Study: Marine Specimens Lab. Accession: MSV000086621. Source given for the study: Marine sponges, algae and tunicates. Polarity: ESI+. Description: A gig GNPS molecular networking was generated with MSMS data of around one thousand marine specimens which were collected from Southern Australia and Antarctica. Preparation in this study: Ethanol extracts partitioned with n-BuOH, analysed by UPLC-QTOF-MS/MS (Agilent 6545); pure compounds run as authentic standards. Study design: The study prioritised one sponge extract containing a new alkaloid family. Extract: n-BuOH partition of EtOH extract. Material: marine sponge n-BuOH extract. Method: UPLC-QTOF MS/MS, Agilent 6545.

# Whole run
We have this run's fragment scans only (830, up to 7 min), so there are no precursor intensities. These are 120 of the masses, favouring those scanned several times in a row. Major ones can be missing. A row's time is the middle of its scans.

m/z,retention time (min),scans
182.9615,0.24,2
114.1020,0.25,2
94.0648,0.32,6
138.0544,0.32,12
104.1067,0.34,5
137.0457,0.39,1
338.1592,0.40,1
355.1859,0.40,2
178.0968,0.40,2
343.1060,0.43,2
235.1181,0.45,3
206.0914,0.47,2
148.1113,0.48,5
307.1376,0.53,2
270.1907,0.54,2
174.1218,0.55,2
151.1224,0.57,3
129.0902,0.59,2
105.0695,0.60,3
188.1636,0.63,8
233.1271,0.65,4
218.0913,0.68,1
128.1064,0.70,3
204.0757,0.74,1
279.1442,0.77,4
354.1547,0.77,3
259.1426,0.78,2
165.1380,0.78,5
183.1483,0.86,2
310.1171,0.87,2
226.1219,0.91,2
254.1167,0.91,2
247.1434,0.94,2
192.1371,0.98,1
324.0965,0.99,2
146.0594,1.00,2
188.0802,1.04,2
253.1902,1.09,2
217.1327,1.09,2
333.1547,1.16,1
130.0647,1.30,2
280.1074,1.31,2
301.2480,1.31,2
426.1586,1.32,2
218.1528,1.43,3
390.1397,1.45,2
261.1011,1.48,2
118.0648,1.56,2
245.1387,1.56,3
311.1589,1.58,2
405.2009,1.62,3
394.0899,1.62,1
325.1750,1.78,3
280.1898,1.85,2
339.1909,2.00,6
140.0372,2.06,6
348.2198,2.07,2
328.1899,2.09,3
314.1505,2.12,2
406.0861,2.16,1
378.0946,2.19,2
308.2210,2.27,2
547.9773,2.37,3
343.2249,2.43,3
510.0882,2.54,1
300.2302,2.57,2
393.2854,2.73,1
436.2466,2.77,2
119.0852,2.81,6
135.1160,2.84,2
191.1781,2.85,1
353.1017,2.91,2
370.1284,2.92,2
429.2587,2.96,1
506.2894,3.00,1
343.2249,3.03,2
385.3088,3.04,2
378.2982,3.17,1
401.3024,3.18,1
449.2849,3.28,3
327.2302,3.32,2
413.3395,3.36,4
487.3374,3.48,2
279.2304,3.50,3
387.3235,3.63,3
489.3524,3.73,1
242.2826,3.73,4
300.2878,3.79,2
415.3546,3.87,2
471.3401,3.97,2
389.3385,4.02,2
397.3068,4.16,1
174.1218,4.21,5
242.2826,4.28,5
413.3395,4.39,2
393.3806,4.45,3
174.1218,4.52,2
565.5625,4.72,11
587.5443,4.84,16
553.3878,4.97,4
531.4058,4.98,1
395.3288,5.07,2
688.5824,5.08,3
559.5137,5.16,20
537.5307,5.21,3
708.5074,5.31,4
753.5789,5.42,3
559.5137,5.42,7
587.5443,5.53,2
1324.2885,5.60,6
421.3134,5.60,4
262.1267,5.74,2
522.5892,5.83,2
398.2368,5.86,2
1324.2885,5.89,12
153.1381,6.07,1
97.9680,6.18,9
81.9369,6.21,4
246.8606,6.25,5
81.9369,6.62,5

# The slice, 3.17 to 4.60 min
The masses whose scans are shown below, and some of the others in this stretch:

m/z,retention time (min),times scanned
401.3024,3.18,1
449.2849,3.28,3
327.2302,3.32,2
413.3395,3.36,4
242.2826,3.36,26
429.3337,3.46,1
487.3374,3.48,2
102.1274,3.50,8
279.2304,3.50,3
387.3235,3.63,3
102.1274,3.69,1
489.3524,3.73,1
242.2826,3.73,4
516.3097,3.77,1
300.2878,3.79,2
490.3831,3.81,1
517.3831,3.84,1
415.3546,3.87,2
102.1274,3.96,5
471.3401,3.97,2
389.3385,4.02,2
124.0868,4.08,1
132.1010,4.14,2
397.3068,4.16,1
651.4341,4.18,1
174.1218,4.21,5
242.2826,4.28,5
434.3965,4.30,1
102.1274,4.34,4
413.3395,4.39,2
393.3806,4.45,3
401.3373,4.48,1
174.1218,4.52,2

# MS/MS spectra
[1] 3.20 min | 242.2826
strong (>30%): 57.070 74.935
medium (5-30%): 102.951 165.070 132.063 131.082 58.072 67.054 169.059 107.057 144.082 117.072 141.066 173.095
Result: Ion formula probably C16H36N+.

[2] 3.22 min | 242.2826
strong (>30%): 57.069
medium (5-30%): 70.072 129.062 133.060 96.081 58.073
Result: Ion formula C16H36N+; adduct and structure open. Estimated probability 1.00. Likely class: Organonitrogen compounds.
Fragment ions: 57.069 C4H9+ (C12H27N lost)

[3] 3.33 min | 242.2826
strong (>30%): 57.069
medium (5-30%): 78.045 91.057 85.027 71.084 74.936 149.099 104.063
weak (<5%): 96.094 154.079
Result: Ion formula C16H36N+; adduct and structure open. Estimated probability 0.98. Likely class: Organonitrogen compounds.
Fragment ions: 57.069 C4H9+ (C12H27N lost)

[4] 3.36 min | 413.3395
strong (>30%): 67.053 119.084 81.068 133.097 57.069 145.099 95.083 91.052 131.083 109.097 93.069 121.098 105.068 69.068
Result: Ion formula probably C28H45O2+. Some main peaks are unassigned, so the spectrum may be mixed.

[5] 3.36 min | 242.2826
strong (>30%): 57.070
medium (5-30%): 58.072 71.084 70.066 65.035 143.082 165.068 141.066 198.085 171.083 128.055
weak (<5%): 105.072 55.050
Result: Ion formula C16H36N+; adduct and structure open. Estimated probability 0.98. Likely class: Organonitrogen compounds.
Fragment ions: 57.070 C4H9+ (C12H27N lost) | 71.084 C5H11+ (C11H25N lost)

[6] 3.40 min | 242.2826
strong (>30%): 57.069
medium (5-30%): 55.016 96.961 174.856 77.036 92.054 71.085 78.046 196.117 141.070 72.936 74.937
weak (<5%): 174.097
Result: Ion formula C16H36N+; adduct and structure open. Estimated probability 0.94. Likely class: Organonitrogen compounds.
Fragment ions: 57.069 C4H9+ (C12H27N lost) | 71.085 C5H11+ (C11H25N lost)

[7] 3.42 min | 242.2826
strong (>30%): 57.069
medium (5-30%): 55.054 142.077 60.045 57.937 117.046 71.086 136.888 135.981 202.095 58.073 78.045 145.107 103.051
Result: Ion formula C16H36N+; adduct and structure open. Estimated probability 0.94. Likely class: Organonitrogen compounds.
Fragment ions: 55.054 C4H7+ | 57.069 C4H9+ (C12H27N lost) | 71.086 C5H11+ (C11H25N lost)

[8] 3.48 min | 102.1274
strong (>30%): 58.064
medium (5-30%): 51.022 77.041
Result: Ion C6H16N+, likely [M+H]+ of C6H15N; structure open. Estimated probability 0.92. Likely class: Organonitrogen compounds.
Candidates, with the chance of each: Triethylamine, CCN(CC)CC as [M+H]+ 0.40 | trimethyl(propyl)azanium, CCC[N+](C)(C)C as [M]+ 0.22 | N,N-dimethylbutylamine, CCCCN(C)C as [M+H]+ 0.05 | diethyl(dimethyl)azanium, CC[N+](C)(C)CC as [M]+ 0.04 | something else 0.29
Fragment ions: 58.064 C3H8N+ (C3H8 lost)

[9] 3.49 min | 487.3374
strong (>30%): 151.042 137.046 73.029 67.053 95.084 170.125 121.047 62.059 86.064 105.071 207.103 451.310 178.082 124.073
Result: Ion formula probably C30H47O5+. A better scan would help confirm this. Some main peaks are unassigned, so the spectrum may be mixed.

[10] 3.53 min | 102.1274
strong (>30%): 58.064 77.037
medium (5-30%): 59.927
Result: Ion C6H16N+, likely [M+H]+ of C6H15N; structure open. Estimated probability 0.95. Likely class: Organonitrogen compounds.
Candidates for C6H15N [M+H]+, with the chance of each: Triethylamine, CCN(CC)CC 0.38 | 1,3-Dimethylbutylamine, CC(C)CC(C)N 0.13 | Dipropylamine, CCCNCCC 0.11 | something else 0.38
Fragment ions: 58.064 C3H8N+ (C3H8 lost)

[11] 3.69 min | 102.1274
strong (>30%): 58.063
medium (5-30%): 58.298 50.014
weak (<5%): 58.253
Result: Ion formula C6H16N+; adduct and structure open. A better scan would help confirm this. Some main peaks are unassigned, so the spectrum may be mixed.

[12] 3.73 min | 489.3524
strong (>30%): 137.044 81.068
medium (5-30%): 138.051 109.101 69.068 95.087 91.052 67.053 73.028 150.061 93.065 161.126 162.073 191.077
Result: Fragments with one fitting formula: 109.101 C8H13+, 73.028 C3H5O2+, 69.068 C5H9+.

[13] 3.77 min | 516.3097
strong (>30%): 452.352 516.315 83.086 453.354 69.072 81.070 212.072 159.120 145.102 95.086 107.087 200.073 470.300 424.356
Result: Fragments with one fitting formula: 145.102 C11H13+, 107.087 C8H11+, 95.086 C7H11+, 83.086 C6H11+, 81.070 C6H9+.

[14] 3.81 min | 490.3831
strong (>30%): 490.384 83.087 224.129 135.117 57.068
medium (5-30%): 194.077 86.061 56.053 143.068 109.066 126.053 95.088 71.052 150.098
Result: Fragments with one fitting formula: 135.117 C10H15+, 86.061 C4H8NO+, 83.087 C6H11+, 57.068 C4H9+.

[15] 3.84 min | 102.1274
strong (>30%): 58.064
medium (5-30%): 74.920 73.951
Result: Ion C6H16N+, likely [M+H]+ of C6H15N; structure open. Estimated probability 0.96. Likely class: Organonitrogen compounds.
Candidates for C6H15N [M+H]+, with the chance of each: Triethylamine, CCN(CC)CC 0.38 | 1,3-Dimethylbutylamine, CC(C)CC(C)N 0.14 | Dipropylamine, CCCNCCC 0.08 | something else 0.40
Fragment ions: 58.064 C3H8N+ (C3H8 lost)

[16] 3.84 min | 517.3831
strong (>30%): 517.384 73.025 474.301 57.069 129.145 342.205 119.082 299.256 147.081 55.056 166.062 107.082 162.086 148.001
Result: Fragments with one fitting formula: 57.069 C4H9+.

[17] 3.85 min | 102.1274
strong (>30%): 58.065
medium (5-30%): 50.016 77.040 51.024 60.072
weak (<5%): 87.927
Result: Likely Triethylamine, CCN(CC)CC (C6H15N, [M+H]+). Estimated probability 0.75. Likely class: Organonitrogen compounds.
Candidates for C6H15N [M+H]+, with the chance of each: Triethylamine, CCN(CC)CC 0.75 | something else 0.25
Fragment ions: 58.065 C3H8N+ (C3H8 lost)

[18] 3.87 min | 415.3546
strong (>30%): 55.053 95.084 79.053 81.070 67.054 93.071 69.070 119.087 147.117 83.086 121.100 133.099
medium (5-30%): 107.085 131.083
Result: Ion formula C28H47O2+; adduct and structure open. A better scan would help confirm this. Estimated probability 0.97.
Candidates for C28H46O2 [M+H]+, with the chance of each: C=C1C(=C(C)C=C2CCCC3(C)C2CCC3C(C)CCCC(C)C)CC(O)CC1O 0.07 | C=C1C(=CC=C2CCCC3(C)C2CCC3C(C)CCCC(C)C)CC(O)CC1CO 0.07 | C=C1C(=CC=C2CCCC3(C)C2CCC3C(C)CCC(C)C(C)C)CC(O)CC1O 0.03 | something else 0.83
Fragment ions: 55.053 C4H7+ | 67.054 C5H7+ | 69.070 C5H9+ | 79.053 C6H7+ | 81.070 C6H9+ | 83.086 C6H11+ | 93.071 C7H9+ | 95.084 C7H11+ | 107.085 C8H11+ | 121.100 C9H13+ | 147.117 C11H15+

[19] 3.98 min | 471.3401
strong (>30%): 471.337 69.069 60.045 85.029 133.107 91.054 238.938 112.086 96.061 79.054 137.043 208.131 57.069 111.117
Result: Fragments with one fitting formula: 111.117 C8H15+, 85.029 C4H5O2+, 79.054 C6H7+, 69.069 C5H9+, 60.045 C2H6NO+, 57.069 C4H9+.

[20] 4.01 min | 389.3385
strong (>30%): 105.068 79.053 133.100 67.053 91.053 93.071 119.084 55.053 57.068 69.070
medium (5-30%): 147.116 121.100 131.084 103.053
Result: Formula candidates: C26H45O2+ 0.55. Under C26H45O2+: assigned ions: 147.116 C11H15+, 133.100 C10H13+, 131.084 C10H11+, 121.100 C9H13+, 119.084 C9H11+, 105.068 C8H9+, 103.053 C8H7+, 93.071 C7H9+, 91.053 C7H7+, 79.053 C6H7+, 69.070 C5H9+, 67.053 C5H7+, 55.053 C4H7+.

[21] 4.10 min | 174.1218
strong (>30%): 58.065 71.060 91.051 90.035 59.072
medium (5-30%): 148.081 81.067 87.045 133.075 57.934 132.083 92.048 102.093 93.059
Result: Ion formula probably C7H16N3O2+. A better scan would help confirm this. Estimated probability 0.81.
Fragment ions: 58.065 C3H8N+ (C4H8N2O2 lost) | 71.060 C3H7N2+ (C4H9NO2 lost) | 87.045 C4H7O2+ (C3H9N3 lost) | 90.035 C6H4N+ | 91.051 C2H7N2O2+ (C5H9N lost)

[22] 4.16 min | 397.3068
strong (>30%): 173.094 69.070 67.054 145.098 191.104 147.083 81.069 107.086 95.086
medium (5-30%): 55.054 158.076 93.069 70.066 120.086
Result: Fragments with one fitting formula: 107.086 C8H11+, 95.086 C7H11+, 70.066 C4H8N+, 69.070 C5H9+, 67.054 C5H7+, 55.054 C4H7+.

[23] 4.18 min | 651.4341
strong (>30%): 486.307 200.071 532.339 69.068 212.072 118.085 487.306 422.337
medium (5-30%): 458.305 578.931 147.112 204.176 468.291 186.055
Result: Fragments with one fitting formula: 118.085 C5H12NO2+.

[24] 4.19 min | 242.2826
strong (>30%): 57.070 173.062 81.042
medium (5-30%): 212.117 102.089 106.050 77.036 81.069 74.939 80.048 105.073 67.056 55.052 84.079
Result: Ion formula probably C16H36N+. Some main peaks are unassigned, so the spectrum may be mixed.

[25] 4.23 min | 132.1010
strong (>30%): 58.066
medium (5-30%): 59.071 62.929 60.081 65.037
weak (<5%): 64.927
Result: Ion formula C6H14NO2+; adduct and structure open. A better scan would help confirm this. Estimated probability 0.97.
Candidates, with the chance of each: Beta-alanine betaine, C[N+](C)(C)CCC(=O)[O-] as [M]+ 0.23 | Alanine betaine, CC(C(=O)[O-])[N+](C)(C)C as [M+H]+ 0.06 | (3-hydroxy-2-oxopropyl)-trimethylazanium, C[N+](C)(C)CC(=O)CO as [M]+ 0.05 | (2-methoxy-2-oxoethyl)-trimethylazanium, COC(=O)C[N+](C)(C)C as [M]+ 0.04 | something else 0.62
Fragment ions: 58.066 C3H8N+ (C3H6O2 lost) | 60.081 C3H10N+ (C3H4O2 lost)

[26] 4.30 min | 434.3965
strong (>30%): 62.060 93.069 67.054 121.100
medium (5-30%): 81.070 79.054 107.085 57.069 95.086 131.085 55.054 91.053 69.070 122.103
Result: Probably NAE 26:3, C28H51NO2, as [M+H]+. Estimated probability 0.83.
Fragment ions: 55.054 C4H7+ | 57.069 C4H9+ | 62.060 C2H8NO+ | 67.054 C5H7+ | 69.070 C5H9+ | 79.054 C6H7+ | 81.070 C6H9+ | 91.053 C7H7+ | 93.069 C7H9+ | 95.086 C7H11+ | 107.085 C8H11+ | 121.100 C9H13+ | 131.085 C10H11+

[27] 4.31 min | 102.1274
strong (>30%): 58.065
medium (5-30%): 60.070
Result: Ion C6H16N+, likely [M+H]+ of C6H15N; structure open. Estimated probability 0.90. Likely class: Organonitrogen compounds. A better scan would help confirm this.
Candidates for C6H15N [M+H]+, with the chance of each: Triethylamine, CCN(CC)CC 0.35 | hexylamine, CCCCCCN 0.14 | 1,3-Dimethylbutylamine, CC(C)CC(C)N 0.11 | something else 0.40
Fragment ions: 58.065 C3H8N+ (C3H8 lost)

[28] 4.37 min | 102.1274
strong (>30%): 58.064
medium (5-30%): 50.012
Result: Likely Triethylamine, CCN(CC)CC (C6H15N, [M+H]+). Estimated probability 0.72. Likely class: Organonitrogen compounds. A better scan would help confirm this.
Candidates for C6H15N [M+H]+, with the chance of each: Triethylamine, CCN(CC)CC 0.72 | something else 0.28
Fragment ions: 58.064 C3H8N+ (C3H8 lost)

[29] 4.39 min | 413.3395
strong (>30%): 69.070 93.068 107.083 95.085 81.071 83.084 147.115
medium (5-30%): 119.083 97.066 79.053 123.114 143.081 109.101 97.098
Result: Ion formula probably C28H45O2+.

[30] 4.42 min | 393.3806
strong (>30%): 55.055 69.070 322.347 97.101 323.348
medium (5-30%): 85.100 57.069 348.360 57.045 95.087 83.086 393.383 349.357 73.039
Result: Formula candidates: C25H49N2O+ 0.12. Precursor loses CH3NO to 348.360. Fragments with one fitting formula: 97.101 C7H13+, 85.100 C6H13+, 83.086 C6H11+, 73.039 C2H5N2O+, 69.070 C5H9+, 57.069 C4H9+, 57.045 C2H5N2+, 55.055 C4H7+.

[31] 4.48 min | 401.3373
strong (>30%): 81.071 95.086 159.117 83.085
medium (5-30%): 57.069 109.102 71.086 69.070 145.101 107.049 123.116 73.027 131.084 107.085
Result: Ion C27H45O2+, likely [M+H]+ of C27H44O2; structure open. A better scan would help confirm this. Estimated probability 0.93.
Candidates for C27H44O2 [M+H]+, with the chance of each: 7-Oxocholesterol, CC(C)CCCC(C)C1CCC2C3C(=O)C=C4CC(O)CCC4(C)C3CCC12C 0.21 | CC(C)CCCC(C)C1CCC2C3C(=O)C4OC45CCCCC5(C)C3CCC12C 0.08 | something else 0.71
Fragment ions: 57.069 C4H9+ | 69.070 C5H9+ | 71.086 C5H11+ | 73.027 C3H5O2+ | 81.071 C6H9+ | 83.085 C6H11+ | 95.086 C7H11+ | 107.049 C7H7O+ | 107.085 C8H11+ | 109.102 C8H13+ | 123.116 C9H15+ | 145.101 C11H13+ | 159.117 C12H15+

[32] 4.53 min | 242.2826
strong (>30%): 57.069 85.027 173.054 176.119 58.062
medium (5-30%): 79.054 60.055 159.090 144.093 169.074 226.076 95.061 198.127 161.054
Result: Ion formula probably C16H36N+. Some main peaks are unassigned, so the spectrum may be mixed.

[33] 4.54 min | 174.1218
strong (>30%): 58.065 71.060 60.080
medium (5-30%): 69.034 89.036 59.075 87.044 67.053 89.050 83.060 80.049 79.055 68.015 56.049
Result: Ion formula probably C7H16N3O2+. Estimated probability 0.83.
Fragment ions: 56.049 C3H6N+ (C4H10N2O2 lost) | 58.065 C3H8N+ (C4H8N2O2 lost) | 60.080 C3H10N+ (C4H6N2O2 lost) | 69.034 C4H5O+ (C3H11N3O lost) | 71.060 C3H7N2+ (C4H9NO2 lost) | 79.055 C6H7+ | 80.049 C5H6N+ | 83.060 C4H7N2+ (C3H9NO2 lost) | 87.044 C4H7O2+ (C3H9N3 lost)

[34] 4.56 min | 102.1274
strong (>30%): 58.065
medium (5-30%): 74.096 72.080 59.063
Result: [M+H]+ of C6H15N; a weak lead is Triethylamine, CCN(CC)CC or something close to it. Estimated probability 0.50. Likely class: Organonitrogen compounds.
Candidates for C6H15N [M+H]+, with the chance of each: Triethylamine, CCN(CC)CC 0.49 | something else 0.51
Fragment ions: 58.065 C3H8N+ (C3H8 lost) | 72.080 C4H10N+ (C2H6 lost) | 74.096 C4H12N+ (C2H4 lost)

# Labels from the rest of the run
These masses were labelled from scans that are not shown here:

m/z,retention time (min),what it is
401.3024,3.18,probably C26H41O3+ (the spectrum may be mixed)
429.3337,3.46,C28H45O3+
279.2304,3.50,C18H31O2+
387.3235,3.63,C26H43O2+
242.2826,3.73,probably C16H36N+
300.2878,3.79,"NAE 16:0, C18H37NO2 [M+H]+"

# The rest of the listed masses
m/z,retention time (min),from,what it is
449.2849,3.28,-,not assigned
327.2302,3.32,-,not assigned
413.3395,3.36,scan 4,tentatively C28H45O2+ (the spectrum may be mixed)
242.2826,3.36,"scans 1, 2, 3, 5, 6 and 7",tentatively C16H36N+
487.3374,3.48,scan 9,tentatively C30H47O5+ (the spectrum may be mixed)
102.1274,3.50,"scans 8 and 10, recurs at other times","probably C6H15N [M+H]+ (perhaps background, or a peak's tail)"
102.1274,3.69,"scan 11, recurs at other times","probably C6H16N+ (the spectrum may be mixed) (perhaps background, or a peak's tail)"
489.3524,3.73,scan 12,not assigned
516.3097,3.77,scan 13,not assigned
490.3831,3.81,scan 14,not assigned
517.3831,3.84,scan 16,not assigned
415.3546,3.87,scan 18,probably C28H47O2+
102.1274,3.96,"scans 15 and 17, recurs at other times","likely Triethylamine, C6H15N [M+H]+, usually a lab contaminant (perhaps background, or a peak's tail)"
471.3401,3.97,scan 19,not assigned
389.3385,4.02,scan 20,not assigned
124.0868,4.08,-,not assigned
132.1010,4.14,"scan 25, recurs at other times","probably C6H14NO2+ (perhaps background, or a peak's tail)"
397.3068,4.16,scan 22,not assigned
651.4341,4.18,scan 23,not assigned
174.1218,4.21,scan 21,tentatively C7H16N3O2+
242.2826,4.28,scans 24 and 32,tentatively C16H36N+ (the spectrum may be mixed)
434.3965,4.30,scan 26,"likely NAE 26:3, C28H51NO2 [M+H]+"
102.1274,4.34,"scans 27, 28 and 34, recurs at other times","likely Triethylamine, C6H15N [M+H]+, usually a lab contaminant (perhaps background, or a peak's tail)"
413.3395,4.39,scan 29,tentatively C28H45O2+
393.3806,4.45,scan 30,not assigned
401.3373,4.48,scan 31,probably C27H44O2 [M+H]+
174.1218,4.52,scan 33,tentatively C7H16N3O2+